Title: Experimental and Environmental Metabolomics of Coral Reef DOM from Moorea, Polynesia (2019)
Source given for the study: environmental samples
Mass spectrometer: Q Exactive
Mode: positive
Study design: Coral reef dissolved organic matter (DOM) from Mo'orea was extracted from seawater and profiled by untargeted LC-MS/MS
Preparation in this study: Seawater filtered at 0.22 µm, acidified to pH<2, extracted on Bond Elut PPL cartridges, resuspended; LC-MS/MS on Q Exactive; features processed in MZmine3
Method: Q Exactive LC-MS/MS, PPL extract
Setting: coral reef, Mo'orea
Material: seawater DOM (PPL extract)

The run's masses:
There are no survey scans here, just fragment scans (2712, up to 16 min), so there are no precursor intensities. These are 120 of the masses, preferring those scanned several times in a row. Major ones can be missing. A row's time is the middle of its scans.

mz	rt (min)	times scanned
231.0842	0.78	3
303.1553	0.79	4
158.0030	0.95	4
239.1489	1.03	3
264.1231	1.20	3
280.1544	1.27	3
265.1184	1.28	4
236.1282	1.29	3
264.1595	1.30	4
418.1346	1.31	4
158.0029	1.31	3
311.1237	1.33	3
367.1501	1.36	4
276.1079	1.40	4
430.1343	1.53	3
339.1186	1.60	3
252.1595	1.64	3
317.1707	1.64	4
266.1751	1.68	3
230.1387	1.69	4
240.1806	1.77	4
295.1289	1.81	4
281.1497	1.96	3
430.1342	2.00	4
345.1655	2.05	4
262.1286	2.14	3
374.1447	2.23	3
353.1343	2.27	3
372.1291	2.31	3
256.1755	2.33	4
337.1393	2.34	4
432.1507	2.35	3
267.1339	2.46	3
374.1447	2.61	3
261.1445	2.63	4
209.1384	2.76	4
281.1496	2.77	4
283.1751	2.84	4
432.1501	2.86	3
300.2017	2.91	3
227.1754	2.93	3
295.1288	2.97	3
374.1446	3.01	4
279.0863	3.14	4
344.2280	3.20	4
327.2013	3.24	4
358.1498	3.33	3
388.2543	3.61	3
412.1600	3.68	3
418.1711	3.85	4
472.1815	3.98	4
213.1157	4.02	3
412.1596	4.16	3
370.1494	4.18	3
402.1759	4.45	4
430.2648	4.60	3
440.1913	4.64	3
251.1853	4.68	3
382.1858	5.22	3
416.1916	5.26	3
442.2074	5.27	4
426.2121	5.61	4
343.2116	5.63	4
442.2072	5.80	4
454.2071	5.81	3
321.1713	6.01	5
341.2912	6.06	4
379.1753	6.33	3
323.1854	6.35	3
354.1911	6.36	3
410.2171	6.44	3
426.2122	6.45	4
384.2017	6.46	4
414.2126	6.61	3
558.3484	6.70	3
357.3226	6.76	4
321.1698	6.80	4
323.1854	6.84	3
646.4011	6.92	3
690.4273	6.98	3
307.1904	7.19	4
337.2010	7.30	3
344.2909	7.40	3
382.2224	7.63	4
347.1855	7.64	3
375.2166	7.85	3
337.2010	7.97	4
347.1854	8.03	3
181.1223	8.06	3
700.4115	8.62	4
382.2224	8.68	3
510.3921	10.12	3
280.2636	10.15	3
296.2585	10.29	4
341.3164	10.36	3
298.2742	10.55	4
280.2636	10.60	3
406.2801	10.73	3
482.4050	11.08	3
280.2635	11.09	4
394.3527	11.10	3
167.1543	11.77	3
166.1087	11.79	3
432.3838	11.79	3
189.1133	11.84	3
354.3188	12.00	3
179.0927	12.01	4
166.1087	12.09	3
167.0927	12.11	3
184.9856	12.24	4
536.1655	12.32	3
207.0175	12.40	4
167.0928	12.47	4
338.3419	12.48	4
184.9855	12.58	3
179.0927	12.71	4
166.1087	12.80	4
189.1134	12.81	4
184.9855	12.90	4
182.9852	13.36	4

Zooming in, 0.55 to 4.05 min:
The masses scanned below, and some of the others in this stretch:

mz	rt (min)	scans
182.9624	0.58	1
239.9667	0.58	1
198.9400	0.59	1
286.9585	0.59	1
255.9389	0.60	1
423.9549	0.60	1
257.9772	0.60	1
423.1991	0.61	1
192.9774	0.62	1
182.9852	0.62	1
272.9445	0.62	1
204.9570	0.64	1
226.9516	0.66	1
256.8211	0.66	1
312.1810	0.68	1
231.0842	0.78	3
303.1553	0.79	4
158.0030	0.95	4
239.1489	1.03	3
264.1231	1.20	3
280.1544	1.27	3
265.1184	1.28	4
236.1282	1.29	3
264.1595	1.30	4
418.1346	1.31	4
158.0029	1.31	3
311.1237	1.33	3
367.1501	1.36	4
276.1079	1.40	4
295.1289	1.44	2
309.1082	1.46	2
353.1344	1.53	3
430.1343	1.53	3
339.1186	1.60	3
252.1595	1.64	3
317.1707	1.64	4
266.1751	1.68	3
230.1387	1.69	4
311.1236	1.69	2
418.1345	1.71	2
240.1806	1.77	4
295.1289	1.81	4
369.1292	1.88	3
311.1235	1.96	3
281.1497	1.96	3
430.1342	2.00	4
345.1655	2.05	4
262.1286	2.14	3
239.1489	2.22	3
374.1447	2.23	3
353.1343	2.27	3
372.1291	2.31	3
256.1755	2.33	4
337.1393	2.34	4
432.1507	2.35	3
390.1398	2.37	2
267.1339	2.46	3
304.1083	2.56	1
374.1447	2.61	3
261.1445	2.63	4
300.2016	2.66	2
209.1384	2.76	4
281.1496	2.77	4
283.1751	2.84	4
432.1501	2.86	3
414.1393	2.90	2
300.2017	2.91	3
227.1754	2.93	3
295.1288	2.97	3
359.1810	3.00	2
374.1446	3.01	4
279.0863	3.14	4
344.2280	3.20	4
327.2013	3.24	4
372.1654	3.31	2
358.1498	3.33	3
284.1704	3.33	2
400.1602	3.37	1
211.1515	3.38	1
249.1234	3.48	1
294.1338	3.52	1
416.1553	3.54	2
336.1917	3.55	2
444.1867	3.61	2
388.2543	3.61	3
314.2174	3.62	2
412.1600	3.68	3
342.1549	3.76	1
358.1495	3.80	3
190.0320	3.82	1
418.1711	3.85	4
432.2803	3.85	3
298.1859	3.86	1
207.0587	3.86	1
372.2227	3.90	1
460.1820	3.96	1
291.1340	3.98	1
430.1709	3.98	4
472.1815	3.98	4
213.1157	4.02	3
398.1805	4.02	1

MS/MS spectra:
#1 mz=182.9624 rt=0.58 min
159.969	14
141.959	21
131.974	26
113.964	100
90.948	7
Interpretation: Likely inorganic or metal-containing ion.

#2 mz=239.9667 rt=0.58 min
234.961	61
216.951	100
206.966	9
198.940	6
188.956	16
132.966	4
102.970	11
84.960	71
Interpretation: Likely inorganic or metal-containing ion.

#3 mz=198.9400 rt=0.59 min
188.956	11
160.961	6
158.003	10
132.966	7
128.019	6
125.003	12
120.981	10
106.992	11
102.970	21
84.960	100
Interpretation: Likely inorganic or metal-containing ion.

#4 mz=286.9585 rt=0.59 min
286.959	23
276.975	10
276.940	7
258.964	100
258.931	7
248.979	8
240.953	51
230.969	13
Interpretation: Likely inorganic or metal-containing ion.

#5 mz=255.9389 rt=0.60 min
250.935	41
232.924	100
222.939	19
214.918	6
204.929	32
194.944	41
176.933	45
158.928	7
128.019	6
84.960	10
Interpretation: Likely inorganic or metal-containing ion.

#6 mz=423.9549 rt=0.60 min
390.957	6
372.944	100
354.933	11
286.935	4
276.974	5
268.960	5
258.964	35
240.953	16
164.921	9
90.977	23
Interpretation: Likely inorganic or metal-containing ion.

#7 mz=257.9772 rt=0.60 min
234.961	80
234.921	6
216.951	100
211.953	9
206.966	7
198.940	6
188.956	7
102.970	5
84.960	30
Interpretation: Likely inorganic or metal-containing ion.

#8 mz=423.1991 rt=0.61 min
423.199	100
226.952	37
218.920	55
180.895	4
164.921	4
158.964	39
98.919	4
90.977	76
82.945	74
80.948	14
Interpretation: Composition C20H32NaO8+; not identified further. This ion alone may not settle the call. Some main peaks are unassigned, so the spectrum may be mixed.

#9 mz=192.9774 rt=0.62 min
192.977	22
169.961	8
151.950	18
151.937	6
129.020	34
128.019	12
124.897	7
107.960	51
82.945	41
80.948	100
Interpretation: Reads as calcium adduct ion (CaC3H4N3O3Na+). A better scan would help confirm this.

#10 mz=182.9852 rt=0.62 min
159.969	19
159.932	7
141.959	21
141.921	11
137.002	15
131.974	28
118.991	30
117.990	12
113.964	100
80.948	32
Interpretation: Reads as iron adduct ion (FeC5H7N2O2+). A better scan would help confirm this.

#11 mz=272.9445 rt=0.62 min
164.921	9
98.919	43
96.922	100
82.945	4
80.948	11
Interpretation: Likely inorganic or metal-containing ion.

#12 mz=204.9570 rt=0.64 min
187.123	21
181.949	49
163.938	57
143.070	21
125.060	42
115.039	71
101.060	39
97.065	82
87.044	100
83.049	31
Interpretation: Likely inorganic or metal-containing ion. A better scan would help confirm this.

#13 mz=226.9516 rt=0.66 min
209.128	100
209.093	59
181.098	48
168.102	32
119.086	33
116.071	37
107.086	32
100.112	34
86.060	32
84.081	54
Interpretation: Likely salt cluster ion. A better scan would help confirm this.

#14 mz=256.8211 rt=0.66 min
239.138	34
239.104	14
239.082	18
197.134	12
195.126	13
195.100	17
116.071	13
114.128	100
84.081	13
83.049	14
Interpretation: Likely inorganic or metal-containing ion. A better scan would help confirm this.

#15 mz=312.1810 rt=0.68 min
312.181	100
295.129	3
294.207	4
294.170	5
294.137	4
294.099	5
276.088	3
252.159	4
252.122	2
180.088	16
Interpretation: Composition C16H26NO5+; not identified further. This ion alone may not settle the call.

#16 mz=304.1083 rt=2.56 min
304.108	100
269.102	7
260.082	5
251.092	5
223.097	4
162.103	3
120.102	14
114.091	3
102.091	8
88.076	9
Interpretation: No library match. No confident formula. By mass alone: 162.103 C9H12N3+, 114.091 C6H12NO+, 102.091 C5H12NO+, 88.076 C4H10NO+.

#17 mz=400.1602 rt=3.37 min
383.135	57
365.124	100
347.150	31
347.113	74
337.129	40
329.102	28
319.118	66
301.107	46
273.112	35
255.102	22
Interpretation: Composition C18H26NO9+; not identified further.
Peak assignments:
  m/z 255.102 C16H15O3+
  m/z 273.112 C16H17O4+
  m/z 301.107 C17H17O5+
  m/z 319.118 C17H19O6+
  m/z 329.102 C18H17O6+
  m/z 337.129 C17H21O7+
  m/z 347.113 C18H19O7+
  m/z 365.124 C18H21O8+
  m/z 383.135 C18H23O9+

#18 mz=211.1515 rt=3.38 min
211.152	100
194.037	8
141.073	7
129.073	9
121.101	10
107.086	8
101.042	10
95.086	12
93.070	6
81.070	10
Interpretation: Composition C13H23S+; not identified further.
Peak assignments:
  m/z 81.070 C6H9+
  m/z 93.070 C7H9+
  m/z 95.086 C7H11+
  m/z 101.042 C5H9S+
  m/z 107.086 C8H11+
  m/z 121.101 C9H13+
  m/z 129.073 C7H13S+
  m/z 141.073 C8H13S+
  m/z 211.152 precursor

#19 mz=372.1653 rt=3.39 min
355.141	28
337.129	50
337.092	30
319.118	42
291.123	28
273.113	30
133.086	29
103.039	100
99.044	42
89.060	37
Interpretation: C17H26NO8+; most likely C17H22O8 as [M+NH4]+. No structure assigned.
Peak assignments:
  m/z 89.060 C4H9O2+
  m/z 99.044 C5H7O2+
  m/z 103.039 C4H7O3+
  m/z 133.086 C6H13O3+
  m/z 273.113 C16H17O4+
  m/z 291.123 C16H19O5+
  m/z 319.118 C17H19O6+
  m/z 337.129 C17H21O7+

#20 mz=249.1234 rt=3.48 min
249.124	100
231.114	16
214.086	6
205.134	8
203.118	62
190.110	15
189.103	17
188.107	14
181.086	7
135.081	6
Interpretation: Composition C13H17N2O3+; not identified further.
Peak assignments:
  m/z 135.081 C9H11O+
  m/z 181.086 C10H13O3+
  m/z 188.107 C12H14NO+
  m/z 189.103 C11H13N2O+
  m/z 190.110 C11H14N2O+•
  m/z 203.118 C12H15N2O+
  m/z 205.134 C12H17N2O+
  m/z 214.086 C13H12NO2+
  m/z 231.114 C13H15N2O2+
  m/z 249.124 precursor

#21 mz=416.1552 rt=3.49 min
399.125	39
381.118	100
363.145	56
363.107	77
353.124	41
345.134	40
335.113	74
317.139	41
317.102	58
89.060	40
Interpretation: C18H26NO10+; most likely C18H22O10 as [M+NH4]+. No structure assigned.
Peak assignments:
  m/z 89.060 C4H9O2+
  m/z 317.102 C17H17O6+
  m/z 335.113 C17H19O7+
  m/z 353.124 C17H21O8+
  m/z 363.107 C18H19O8+
  m/z 381.118 C18H21O9+

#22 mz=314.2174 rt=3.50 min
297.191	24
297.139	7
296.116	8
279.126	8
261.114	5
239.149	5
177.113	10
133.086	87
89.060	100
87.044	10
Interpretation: C13H32NO7+; most likely C13H28O7 as [M+NH4]+. No structure assigned.
Peak assignments:
  m/z 87.044 C4H7O2+
  m/z 89.060 C4H9O2+
  m/z 133.086 C6H13O3+
  m/z 239.149 C10H23O6+
  m/z 297.191 C13H29O7+

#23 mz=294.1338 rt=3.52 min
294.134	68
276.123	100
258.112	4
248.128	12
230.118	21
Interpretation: C15H20NO5+; most likely C15H19NO5 as [M+H]+. No structure assigned.
Peak assignments:
  m/z 230.118 C14H16NO2+
  m/z 248.128 C14H18NO3+
  m/z 258.112 C15H16NO3+
  m/z 276.123 C15H18NO4+
  m/z 294.134 precursor

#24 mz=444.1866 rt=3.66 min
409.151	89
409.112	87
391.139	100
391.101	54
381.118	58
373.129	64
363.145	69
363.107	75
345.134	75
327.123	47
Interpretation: C20H30NO10+; most likely C20H26O10 as [M+NH4]+. No structure assigned.
Peak assignments:
  m/z 327.123 C19H19O5+
  m/z 345.134 C19H21O6+
  m/z 363.107 C18H19O8+
  m/z 363.145 C19H23O7+
  m/z 373.129 C20H21O7+
  m/z 381.118 C18H21O9+
  m/z 391.139 C20H23O8+
  m/z 409.151 C20H25O9+

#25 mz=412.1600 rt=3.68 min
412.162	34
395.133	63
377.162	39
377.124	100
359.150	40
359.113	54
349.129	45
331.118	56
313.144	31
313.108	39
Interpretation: C19H26NO9+; most likely C19H22O9 as [M+NH4]+. No structure assigned.
Peak assignments:
  m/z 313.108 C18H17O5+
  m/z 331.118 C18H19O6+
  m/z 349.129 C18H21O7+
  m/z 359.113 C19H19O7+
  m/z 377.124 C19H21O8+
  m/z 395.133 C19H23O9+
  m/z 412.162 precursor

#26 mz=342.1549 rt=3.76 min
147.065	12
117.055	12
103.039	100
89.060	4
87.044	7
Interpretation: Composition C16H24NO7+; not identified further.
Peak assignments:
  m/z 87.044 C4H7O2+
  m/z 89.060 C4H9O2+
  m/z 103.039 C4H7O3+
  m/z 117.055 C5H9O3+
  m/z 147.065 C6H11O4+

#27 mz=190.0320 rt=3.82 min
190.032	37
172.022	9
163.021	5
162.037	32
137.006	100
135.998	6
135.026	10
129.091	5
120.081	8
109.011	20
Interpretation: Composition C10H8NOS+; not identified further.
Peak assignments:
  m/z 109.011 C6H5S+
  m/z 135.026 C8H7S+
  m/z 137.006 C7H5OS+
  m/z 162.037 C9H8NS+
  m/z 163.021 C9H7OS+
  m/z 172.022 C10H6NS+
  m/z 190.032 precursor

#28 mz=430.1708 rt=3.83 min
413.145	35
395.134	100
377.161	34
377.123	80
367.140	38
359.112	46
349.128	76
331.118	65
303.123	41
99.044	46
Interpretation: C19H28NO10+; most likely C19H24O10 as [M+NH4]+. No structure assigned.
Peak assignments:
  m/z 99.044 C5H7O2+
  m/z 303.123 C17H19O5+
  m/z 331.118 C18H19O6+
  m/z 349.128 C18H21O7+
  m/z 359.112 C19H19O7+
  m/z 367.140 C18H23O8+
  m/z 377.123 C19H21O8+
  m/z 395.134 C19H23O9+
  m/z 413.145 C19H25O10+

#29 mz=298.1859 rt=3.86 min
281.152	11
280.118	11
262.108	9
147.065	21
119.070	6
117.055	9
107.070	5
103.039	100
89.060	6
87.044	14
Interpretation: C12H28NO7+; most likely C12H24O7 as [M+NH4]+. No structure assigned.
Peak assignments:
  m/z 87.044 C4H7O2+
  m/z 89.060 C4H9O2+
  m/z 103.039 C4H7O3+
  m/z 107.070 C4H11O3+
  m/z 117.055 C5H9O3+
  m/z 119.070 C5H11O3+
  m/z 147.065 C6H11O4+

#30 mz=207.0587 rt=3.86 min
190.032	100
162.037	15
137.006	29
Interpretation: Composition C10H11N2OS+; not identified further.
Peak assignments:
  m/z 137.006 C7H5OS+
  m/z 162.037 C9H8NS+
  m/z 190.032 C10H8NOS+

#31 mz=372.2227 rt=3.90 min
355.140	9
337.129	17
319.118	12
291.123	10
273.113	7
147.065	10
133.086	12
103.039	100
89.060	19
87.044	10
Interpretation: C15H34NO9+; most likely C15H30O9 as [M+NH4]+. No structure assigned.
Peak assignments:
  m/z 87.044 C4H7O2+
  m/z 89.060 C4H9O2+
  m/z 103.039 C4H7O3+
  m/z 133.086 C6H13O3+
  m/z 147.065 C6H11O4+

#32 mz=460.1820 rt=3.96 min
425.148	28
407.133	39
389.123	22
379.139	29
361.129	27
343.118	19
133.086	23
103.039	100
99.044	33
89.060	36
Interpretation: C20H30NO11+; most likely C20H26O11 as [M+NH4]+. No structure assigned.
Peak assignments:
  m/z 89.060 C4H9O2+
  m/z 99.044 C5H7O2+
  m/z 103.039 C4H7O3+
  m/z 133.086 C6H13O3+
  m/z 343.118 C19H19O6+
  m/z 361.129 C19H21O7+
  m/z 379.139 C19H23O8+
  m/z 389.123 C20H21O8+

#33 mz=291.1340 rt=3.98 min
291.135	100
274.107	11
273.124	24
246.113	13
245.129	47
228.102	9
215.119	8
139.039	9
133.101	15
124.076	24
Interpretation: Composition C15H19N2O4+; not identified further.
Peak assignments:
  m/z 124.076 C7H10NO+
  m/z 133.101 C10H13+
  m/z 139.039 C7H7O3+
  m/z 215.119 C13H15N2O+
  m/z 228.102 C14H14NO2+
  m/z 245.129 C14H17N2O2+
  m/z 246.113 C14H16NO3+
  m/z 273.124 C15H17N2O3+
  m/z 274.107 C15H16NO4+
  m/z 291.135 precursor

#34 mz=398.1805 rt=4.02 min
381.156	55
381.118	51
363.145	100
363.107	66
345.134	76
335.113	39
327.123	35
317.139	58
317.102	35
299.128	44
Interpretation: C19H28NO8+; most likely C19H24O8 as [M+NH4]+. No structure assigned.
Peak assignments:
  m/z 299.128 C18H19O4+
  m/z 317.102 C17H17O6+
  m/z 317.139 C18H21O5+
  m/z 327.123 C19H19O5+
  m/z 335.113 C17H19O7+
  m/z 345.134 C19H21O6+
  m/z 363.145 C19H23O7+

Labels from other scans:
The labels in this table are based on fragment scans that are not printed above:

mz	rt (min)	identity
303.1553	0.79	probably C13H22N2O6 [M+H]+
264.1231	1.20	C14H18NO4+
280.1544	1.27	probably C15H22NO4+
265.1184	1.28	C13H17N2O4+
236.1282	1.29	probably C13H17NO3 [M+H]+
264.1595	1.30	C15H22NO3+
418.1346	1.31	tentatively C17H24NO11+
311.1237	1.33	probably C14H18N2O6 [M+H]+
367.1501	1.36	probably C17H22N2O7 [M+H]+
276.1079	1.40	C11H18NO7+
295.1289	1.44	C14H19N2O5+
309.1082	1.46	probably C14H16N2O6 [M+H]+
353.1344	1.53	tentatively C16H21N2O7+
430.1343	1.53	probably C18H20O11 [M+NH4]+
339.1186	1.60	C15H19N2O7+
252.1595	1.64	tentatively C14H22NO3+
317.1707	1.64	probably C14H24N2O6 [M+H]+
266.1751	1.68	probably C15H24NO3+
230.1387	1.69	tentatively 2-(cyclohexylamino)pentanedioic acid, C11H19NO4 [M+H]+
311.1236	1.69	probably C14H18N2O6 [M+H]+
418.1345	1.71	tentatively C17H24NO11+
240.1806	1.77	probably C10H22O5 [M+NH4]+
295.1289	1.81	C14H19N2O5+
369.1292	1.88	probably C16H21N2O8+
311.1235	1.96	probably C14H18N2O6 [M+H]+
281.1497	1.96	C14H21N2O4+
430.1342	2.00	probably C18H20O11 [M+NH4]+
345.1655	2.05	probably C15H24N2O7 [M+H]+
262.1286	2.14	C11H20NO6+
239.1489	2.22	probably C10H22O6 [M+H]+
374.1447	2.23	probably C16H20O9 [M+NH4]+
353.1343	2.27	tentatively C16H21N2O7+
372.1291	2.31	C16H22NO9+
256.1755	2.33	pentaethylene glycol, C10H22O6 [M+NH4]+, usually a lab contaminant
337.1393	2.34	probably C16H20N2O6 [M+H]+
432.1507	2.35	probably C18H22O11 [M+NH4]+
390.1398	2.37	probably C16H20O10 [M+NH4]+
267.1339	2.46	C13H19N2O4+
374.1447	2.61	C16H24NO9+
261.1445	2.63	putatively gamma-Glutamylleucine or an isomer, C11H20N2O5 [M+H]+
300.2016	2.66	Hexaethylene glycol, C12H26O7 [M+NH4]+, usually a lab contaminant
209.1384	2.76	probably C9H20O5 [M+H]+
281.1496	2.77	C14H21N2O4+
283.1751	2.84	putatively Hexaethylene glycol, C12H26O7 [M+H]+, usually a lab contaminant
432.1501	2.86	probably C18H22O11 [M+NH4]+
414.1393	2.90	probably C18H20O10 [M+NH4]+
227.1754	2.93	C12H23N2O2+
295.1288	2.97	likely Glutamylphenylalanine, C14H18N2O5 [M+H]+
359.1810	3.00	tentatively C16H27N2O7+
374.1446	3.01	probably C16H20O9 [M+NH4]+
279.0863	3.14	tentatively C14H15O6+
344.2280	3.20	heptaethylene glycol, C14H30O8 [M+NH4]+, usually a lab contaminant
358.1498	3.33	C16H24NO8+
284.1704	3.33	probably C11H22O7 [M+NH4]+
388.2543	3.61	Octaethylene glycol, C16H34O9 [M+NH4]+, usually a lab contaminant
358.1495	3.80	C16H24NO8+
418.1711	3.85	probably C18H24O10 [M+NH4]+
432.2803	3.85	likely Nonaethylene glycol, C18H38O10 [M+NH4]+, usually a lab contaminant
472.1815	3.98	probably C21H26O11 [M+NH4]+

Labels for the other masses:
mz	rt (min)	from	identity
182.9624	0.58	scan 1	probably an inorganic or metal-containing ion
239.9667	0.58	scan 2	probably an inorganic or metal-containing ion
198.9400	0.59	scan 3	probably an inorganic or metal-containing ion
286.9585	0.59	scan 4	probably an inorganic or metal-containing ion
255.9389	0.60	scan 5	probably an inorganic or metal-containing ion
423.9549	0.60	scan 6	probably an inorganic or metal-containing ion
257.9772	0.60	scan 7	probably an inorganic or metal-containing ion
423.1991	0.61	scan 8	probably C20H32NaO8+ (the spectrum may be mixed)
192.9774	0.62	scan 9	probably a calcium adduct ion
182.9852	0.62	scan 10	probably an iron adduct ion
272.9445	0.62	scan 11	probably an inorganic or metal-containing ion
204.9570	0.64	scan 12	probably an inorganic or metal-containing ion
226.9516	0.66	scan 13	probably a salt cluster ion
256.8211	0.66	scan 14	probably an inorganic or metal-containing ion
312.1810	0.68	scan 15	probably C16H26NO5+
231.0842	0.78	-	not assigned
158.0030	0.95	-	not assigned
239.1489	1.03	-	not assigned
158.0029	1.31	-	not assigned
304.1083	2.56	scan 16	not assigned
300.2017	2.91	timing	probably [M+NH4]+ of the molecule that gives 283.1751 (putatively Hexaethylene glycol), usually a lab contaminant
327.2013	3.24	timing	probably [M+H]+ of the molecule that gives 344.2280 (heptaethylene glycol), usually a lab contaminant
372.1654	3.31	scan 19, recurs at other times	probably C17H22O8 [M+NH4]+ (perhaps background, or a peak's tail)
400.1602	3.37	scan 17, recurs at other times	C18H26NO9+ (perhaps background, or a peak's tail)
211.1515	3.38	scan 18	C13H23S+
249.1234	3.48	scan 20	C13H17N2O3+
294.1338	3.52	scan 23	probably C15H19NO5 [M+H]+
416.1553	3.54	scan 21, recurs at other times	probably C18H22O10 [M+NH4]+ (perhaps background, or a peak's tail)
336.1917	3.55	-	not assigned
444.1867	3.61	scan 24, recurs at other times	probably C20H26O10 [M+NH4]+ (perhaps background, or a peak's tail)
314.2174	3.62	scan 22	probably C13H28O7 [M+NH4]+
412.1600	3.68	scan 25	probably C19H22O9 [M+NH4]+
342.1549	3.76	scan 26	C16H24NO7+
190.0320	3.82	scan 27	C10H8NOS+
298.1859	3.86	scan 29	probably C12H24O7 [M+NH4]+, in a PEG-type series, so probably a contaminant
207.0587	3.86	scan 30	C10H11N2OS+
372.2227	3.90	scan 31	probably C15H30O9 [M+NH4]+
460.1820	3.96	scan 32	probably C20H26O11 [M+NH4]+
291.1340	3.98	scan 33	C15H19N2O4+
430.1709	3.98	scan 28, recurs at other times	probably C19H24O10 [M+NH4]+ (perhaps background, or a peak's tail)
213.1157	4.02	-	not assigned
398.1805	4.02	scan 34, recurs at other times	probably C19H24O8 [M+NH4]+ (perhaps background, or a peak's tail)

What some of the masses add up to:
- At 2.84 min, 2 masses probably come from one molecule, putatively Hexaethylene glycol (C12H26O7), usually a lab contaminant: 283.1751 [M+H]+ and 300.2017 [M+NH4]+.
- At 3.20 min, 2 masses probably come from one molecule, heptaethylene glycol (C14H30O8), usually a lab contaminant: 344.2280 [M+NH4]+ and 327.2013 [M+H]+.